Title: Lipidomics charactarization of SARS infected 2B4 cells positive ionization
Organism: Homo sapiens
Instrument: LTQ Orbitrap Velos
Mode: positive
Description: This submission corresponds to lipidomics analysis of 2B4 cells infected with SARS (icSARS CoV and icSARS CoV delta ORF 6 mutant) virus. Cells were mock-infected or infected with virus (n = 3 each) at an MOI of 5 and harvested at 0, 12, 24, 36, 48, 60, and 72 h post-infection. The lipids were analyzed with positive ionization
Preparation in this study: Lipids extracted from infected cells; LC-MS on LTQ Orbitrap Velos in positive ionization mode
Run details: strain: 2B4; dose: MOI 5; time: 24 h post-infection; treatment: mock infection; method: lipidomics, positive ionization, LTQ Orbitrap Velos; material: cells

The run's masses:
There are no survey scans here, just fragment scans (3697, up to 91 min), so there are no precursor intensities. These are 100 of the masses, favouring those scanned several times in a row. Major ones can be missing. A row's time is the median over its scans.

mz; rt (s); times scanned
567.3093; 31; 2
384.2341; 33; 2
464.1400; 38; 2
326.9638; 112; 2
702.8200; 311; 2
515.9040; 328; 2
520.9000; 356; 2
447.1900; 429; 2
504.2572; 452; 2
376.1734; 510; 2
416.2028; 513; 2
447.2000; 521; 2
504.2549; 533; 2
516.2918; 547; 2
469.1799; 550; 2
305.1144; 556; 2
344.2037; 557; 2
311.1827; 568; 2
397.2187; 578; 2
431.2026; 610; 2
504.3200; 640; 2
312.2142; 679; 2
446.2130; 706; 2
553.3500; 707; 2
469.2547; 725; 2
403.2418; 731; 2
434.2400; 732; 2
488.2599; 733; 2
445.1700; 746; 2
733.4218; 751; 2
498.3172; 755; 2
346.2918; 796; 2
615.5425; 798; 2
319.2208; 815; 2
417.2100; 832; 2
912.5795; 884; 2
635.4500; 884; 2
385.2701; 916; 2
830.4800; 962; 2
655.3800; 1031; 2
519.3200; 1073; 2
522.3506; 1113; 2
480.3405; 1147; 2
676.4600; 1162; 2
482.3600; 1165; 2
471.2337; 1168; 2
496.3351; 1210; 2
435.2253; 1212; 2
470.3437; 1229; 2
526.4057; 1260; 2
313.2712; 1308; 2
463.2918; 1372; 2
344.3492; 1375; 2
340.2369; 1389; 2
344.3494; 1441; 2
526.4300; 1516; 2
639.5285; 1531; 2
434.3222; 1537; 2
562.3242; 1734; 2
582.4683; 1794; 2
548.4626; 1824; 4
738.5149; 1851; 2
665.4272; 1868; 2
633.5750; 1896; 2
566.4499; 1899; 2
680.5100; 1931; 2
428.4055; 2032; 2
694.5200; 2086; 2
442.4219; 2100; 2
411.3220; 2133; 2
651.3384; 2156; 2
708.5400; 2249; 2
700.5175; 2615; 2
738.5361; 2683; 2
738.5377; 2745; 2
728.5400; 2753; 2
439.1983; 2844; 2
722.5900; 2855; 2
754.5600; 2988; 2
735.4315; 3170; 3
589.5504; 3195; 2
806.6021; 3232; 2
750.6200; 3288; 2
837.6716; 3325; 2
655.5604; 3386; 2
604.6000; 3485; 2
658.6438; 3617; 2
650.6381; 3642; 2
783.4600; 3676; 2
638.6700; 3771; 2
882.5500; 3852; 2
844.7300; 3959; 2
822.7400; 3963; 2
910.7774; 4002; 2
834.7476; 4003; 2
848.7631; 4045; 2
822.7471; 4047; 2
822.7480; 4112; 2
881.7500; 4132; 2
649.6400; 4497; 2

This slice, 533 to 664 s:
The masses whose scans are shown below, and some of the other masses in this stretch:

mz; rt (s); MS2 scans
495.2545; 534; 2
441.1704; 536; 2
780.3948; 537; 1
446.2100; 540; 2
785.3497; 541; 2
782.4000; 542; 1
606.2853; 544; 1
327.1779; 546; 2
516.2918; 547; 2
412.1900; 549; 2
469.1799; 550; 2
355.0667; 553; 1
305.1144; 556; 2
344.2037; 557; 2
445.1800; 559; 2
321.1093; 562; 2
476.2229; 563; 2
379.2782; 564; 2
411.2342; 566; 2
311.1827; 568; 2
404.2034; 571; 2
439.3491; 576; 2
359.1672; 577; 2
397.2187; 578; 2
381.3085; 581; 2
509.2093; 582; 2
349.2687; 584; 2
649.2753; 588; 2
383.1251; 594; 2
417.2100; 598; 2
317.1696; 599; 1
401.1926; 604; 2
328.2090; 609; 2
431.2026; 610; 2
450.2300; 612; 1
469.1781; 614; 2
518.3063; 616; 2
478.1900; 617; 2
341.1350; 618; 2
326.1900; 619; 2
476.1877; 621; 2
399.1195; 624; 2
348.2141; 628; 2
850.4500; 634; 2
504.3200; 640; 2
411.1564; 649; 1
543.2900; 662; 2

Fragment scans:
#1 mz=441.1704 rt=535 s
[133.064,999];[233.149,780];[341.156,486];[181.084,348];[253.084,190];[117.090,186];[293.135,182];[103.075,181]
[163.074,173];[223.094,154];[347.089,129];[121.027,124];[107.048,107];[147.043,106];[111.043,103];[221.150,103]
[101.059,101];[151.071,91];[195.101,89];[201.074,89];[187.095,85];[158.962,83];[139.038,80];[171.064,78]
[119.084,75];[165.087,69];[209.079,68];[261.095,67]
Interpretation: Tentative composition C21H29O10+. This scan alone may not settle the call. Confidence 0.71.
Candidates for C21H28O10 [M+H]+, with the chance of each: 0.27 Picrodendrin A, COC(CO)=C1CC2(OC1=O)C1OC1C1(O)C3C(=O)OC(C(OC)C21C)C3(O)C(C)C; 0.73 none of these
Peak assignments: 341.156: C17H25O7+; 293.135: C16H21O5+; 261.095: C11H17O7+; 223.094: C12H15O4+; 209.079: C11H13O4+; 201.074: C9H13O5+; 195.101: C11H15O3+; 187.095: C9H15O4+; 181.084: C10H13O3+; 171.064: C8H11O4+; 163.074: C10H11O2+; 147.043: C9H7O2+; 139.038: C7H7O3+; 133.064: C9H9O+; 121.027: C7H5O2+; 119.084: C9H11+; 117.090: C6H13O2+; 111.043: C6H7O2+; 107.048: C7H7O+; 103.075: C5H11O2+; 101.059: C5H9O2+

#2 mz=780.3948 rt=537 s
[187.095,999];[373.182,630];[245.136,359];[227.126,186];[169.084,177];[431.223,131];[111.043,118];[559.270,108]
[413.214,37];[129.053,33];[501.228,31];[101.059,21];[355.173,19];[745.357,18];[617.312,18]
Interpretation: Likely formula C36H58O17 ([M+NH4]+, ion C36H62NO17+). Confidence 0.75.
Peak assignments: 559.270: C27H43O12+; 431.223: C21H35O9+; 373.182: C18H29O8+; 245.136: C12H21O5+; 227.126: C12H19O4+; 187.095: C9H15O4+; 169.084: C9H13O3+; 111.043: C6H7O2+

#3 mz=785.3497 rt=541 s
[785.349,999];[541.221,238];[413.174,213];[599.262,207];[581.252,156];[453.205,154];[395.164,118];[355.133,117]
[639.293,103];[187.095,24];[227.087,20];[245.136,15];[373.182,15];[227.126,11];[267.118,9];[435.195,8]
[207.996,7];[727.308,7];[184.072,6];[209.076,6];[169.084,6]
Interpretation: Appears at about the same time as scan 2, and together they fit one molecule, C36H58O17, as [M+NH4]+ there and [M+Na]+ here. So this ion is probably C36H58NaO17+.
Peak assignments: 785.349: C36H58NaO17+ precursor; 639.293: C30H48NaO13+; 599.262: C27H44NaO13+; 541.221: C24H38NaO12+; 453.205: C21H34NaO9+; 413.174: C18H30NaO9+; 395.164: C18H28NaO8+; 355.133: C15H24NaO8+; 245.136: C12H21O5+; 227.126: C12H19O4+; 227.087: C9H16NaO5+; 187.095: C9H15O4+

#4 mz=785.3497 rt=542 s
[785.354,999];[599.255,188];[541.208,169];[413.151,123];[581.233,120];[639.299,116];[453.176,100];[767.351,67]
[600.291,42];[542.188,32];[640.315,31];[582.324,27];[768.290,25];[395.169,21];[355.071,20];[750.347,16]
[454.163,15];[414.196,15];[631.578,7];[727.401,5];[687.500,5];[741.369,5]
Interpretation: Comes out with scan 2, and together they fit one molecule, C36H58O17, as [M+NH4]+ there and [M+Na]+ here. The ion is then C36H58NaO17+.

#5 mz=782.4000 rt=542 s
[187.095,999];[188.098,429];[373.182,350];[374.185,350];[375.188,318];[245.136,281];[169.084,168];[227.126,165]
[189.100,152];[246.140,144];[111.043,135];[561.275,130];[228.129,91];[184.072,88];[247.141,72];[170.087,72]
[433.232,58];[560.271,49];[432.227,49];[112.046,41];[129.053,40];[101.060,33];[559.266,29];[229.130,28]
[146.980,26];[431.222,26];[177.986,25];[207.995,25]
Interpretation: Tentative composition C36H62NO17+. What was isolated is the M+2 isotope of that ion. Confidence 0.65.

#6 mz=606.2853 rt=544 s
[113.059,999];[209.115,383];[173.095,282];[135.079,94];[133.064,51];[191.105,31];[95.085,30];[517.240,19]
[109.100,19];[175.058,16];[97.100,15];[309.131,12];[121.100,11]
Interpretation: Likely formula C31H40O11 ([M+NH4]+, ion C31H44NO11+). Confidence 0.80. Likely class: Benzene and substituted derivatives.
Peak assignments: 209.115: C12H17O3+; 173.095: C12H13O+; 135.079: C9H11O+; 133.064: C9H9O+; 113.059: C6H9O2+

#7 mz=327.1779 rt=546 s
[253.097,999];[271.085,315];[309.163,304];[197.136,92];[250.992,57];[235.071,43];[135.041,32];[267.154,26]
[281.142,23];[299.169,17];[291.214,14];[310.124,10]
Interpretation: Tentative composition C17H27O6+. This scan alone may not settle the call. Much of the strong signal is not assigned to this ion.

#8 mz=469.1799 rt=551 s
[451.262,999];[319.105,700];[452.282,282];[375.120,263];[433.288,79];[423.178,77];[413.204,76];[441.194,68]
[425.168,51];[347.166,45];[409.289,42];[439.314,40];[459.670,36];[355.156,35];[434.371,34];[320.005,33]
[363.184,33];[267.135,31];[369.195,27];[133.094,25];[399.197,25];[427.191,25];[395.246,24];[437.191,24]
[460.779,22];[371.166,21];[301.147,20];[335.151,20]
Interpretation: Tentative composition C24H30NaO8+. This scan alone may not settle the call.

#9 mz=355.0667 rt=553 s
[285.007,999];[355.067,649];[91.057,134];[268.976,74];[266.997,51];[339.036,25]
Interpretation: Reads as siloxane background ion. Confidence 0.95.

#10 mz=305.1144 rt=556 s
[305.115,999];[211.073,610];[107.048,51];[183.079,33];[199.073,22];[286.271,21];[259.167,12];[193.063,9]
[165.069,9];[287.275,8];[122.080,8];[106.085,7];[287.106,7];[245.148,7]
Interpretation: Likely formula C20H16O3 ([M+H]+, ion C20H17O3+). Confidence 0.90.
Candidates for C20H16O3 [M+H]+, with the chance of each: 0.19 4-[2,2-bis(4-hydroxyphenyl)ethenyl]phenol, Oc1ccc(C=C(c2ccc(O)cc2)c2ccc(O)cc2)cc1; 0.14 Cc1cc(C(=C2C=CC(=O)C=C2)c2ccc(O)cc2)ccc1O; 0.67 none of these
Peak assignments: 305.115: C20H17O3+ precursor; 211.073: C14H11O2+ (loss of C6H6O); 183.079: C13H11O+; 107.048: C7H7O+

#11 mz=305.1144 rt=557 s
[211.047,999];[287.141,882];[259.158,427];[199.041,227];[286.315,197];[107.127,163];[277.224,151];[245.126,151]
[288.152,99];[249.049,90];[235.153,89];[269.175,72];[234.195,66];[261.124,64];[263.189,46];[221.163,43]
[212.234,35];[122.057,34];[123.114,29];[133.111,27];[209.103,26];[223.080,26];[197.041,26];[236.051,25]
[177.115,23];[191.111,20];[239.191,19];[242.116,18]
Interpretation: The ion is C20H17O3+. This scan alone may not settle the call. Much of the strong signal is not assigned to this ion.

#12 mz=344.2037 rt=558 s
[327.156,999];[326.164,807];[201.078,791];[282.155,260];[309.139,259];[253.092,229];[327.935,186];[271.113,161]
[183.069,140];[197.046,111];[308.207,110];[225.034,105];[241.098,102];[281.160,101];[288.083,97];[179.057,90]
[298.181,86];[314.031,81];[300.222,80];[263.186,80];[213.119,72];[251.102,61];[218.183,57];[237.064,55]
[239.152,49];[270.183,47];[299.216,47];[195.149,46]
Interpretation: Tentative composition C17H30NO6+. This scan alone may not settle the call. Much of the strong signal is not assigned to this ion.

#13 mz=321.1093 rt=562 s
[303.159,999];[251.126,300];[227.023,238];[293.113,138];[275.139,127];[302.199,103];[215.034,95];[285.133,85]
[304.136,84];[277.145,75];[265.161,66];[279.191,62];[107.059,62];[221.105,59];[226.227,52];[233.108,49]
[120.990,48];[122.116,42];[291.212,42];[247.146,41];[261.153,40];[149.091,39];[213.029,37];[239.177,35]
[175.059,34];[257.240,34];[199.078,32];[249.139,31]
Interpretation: The ion is C20H17O4+. This scan alone may not settle the call. Much of the strong signal is not assigned to this ion.

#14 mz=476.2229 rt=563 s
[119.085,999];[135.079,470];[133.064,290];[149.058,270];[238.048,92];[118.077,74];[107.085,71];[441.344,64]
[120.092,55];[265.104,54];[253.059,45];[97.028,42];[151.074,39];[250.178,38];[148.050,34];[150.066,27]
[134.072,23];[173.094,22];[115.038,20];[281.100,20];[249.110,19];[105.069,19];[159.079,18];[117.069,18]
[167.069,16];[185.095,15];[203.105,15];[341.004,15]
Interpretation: Small ions: 135.079 C9H11O+, 119.085 C9H11+, 107.085 C8H11+. Ranked ion formulas (unconfirmed): C25H34NO8+, score 0.42.

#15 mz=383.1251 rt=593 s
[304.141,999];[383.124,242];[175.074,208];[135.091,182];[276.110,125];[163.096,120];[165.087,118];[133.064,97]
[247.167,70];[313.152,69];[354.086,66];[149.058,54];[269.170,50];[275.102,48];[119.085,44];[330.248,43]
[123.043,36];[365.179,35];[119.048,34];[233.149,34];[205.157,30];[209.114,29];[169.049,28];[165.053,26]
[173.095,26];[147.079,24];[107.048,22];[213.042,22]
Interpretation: Small ions: 163.096 C8H11N4+, 135.091 C8H11N2+. Ranked ion formulas (unconfirmed): C18H19N6O2S+, score 0.14.

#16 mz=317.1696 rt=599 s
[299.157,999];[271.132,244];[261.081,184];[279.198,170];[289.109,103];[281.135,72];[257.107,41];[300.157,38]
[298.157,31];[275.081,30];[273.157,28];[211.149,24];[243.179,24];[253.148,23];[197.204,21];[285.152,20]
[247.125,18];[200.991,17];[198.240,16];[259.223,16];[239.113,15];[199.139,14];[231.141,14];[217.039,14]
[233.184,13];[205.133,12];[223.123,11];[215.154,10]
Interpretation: Ranked ion formulas (unconfirmed): C15H29N2OS2+, score 0.15.

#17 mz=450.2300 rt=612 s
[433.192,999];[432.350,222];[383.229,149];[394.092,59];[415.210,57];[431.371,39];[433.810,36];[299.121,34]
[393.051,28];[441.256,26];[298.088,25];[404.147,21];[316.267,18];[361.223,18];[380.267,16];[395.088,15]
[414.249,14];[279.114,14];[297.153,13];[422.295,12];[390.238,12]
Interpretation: Ranked ion formulas (unconfirmed): C20H36NO10+, score 0.13.

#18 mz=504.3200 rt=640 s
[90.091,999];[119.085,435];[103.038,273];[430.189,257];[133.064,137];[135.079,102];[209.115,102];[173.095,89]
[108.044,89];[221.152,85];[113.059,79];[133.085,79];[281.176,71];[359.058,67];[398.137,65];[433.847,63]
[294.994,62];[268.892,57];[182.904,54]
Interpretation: Small ions: 133.085 C6H13O3+, 119.085 C9H11+, 113.059 C6H9O2+, 108.044 C6H6NO+, 103.038 C4H7O3+, 90.091 C4H12NO+. Ranked ion formulas (unconfirmed): C29H47NO4P+, score 0.21.

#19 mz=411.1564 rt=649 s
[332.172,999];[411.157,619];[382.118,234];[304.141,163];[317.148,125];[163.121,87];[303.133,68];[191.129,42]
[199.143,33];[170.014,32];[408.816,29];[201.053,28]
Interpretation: Tentatively CCN(CC)c1ccc(N=Nc2c(C#N)cc(C)cc2C#N)c(NS(C)(=O)=O)c1 (C20H22N6O2S, [M+H]+). Confidence 0.65.
Candidates for C20H22N6O2S [M+H]+, with the chance of each: 0.65 CCN(CC)c1ccc(N=Nc2c(C#N)cc(C)cc2C#N)c(NS(C)(=O)=O)c1; 0.35 none of these
Peak assignments: 411.157: C20H23N6O2S+ precursor; 382.118: C18H18N6O2S+•; 332.172: C19H20N6+•; 317.148: C18H17N6+ (loss of C2H6O2S); 304.141: C17H16N6+•; 303.133: C17H15N6+; 163.121: C10H15N2+

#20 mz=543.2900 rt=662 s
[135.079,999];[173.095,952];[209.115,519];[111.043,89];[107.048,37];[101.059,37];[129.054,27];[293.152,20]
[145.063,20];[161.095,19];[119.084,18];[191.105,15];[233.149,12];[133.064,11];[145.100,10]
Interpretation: Tentative composition C31H43O8+. Confidence 0.70.
Peak assignments: 209.115: C12H17O3+; 173.095: C12H13O+; 135.079: C9H11O+; 111.043: C6H7O2+

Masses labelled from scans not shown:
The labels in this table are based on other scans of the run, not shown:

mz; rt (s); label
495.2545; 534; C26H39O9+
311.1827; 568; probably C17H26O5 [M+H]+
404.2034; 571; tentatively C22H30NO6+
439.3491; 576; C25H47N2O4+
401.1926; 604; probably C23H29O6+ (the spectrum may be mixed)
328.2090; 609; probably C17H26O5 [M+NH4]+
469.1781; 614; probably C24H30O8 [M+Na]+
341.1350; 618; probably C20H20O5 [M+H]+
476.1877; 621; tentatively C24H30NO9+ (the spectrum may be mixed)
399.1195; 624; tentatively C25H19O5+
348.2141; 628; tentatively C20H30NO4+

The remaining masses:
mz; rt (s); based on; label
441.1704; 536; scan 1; tentatively C21H29O10+
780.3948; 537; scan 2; probably C36H58O17 [M+NH4]+
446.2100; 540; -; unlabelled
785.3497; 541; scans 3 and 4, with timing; probably [M+Na]+ of the molecule that gives 780.3948 (C36H58O17)
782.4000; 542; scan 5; perhaps an isotope peak of C36H62NO17+
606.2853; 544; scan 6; probably C31H40O11 [M+NH4]+
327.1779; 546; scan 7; tentatively C17H27O6+ (the spectrum may be mixed)
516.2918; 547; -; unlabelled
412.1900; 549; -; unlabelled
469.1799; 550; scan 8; tentatively C24H30NaO8+
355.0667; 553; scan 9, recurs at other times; probably a siloxane background ion (perhaps background, or a peak's tail)
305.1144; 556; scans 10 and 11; probably C20H16O3 [M+H]+
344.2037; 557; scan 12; tentatively C17H30NO6+ (the spectrum may be mixed)
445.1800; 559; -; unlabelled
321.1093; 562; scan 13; probably C20H17O4+ (the spectrum may be mixed)
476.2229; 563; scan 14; unlabelled
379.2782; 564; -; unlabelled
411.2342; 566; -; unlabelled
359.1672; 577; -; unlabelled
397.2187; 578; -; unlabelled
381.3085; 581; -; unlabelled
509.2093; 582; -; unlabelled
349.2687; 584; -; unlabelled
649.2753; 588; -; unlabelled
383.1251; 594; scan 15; unlabelled
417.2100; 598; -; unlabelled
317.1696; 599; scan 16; unlabelled
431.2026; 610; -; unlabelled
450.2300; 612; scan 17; unlabelled
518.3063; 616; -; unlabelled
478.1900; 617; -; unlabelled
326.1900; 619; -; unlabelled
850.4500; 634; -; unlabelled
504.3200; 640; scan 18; unlabelled
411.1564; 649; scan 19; tentatively CCN(CC)c1ccc(N=Nc2c(C#N)cc(C)cc2C#N)c(NS(C)(=O)=O)c1, C20H22N6O2S [M+H]+
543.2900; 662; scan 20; tentatively C31H43O8+

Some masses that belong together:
- At 537 s, 2 masses probably come from one molecule, C36H58O17: 780.3948 [M+NH4]+ and 785.3497 [M+Na]+.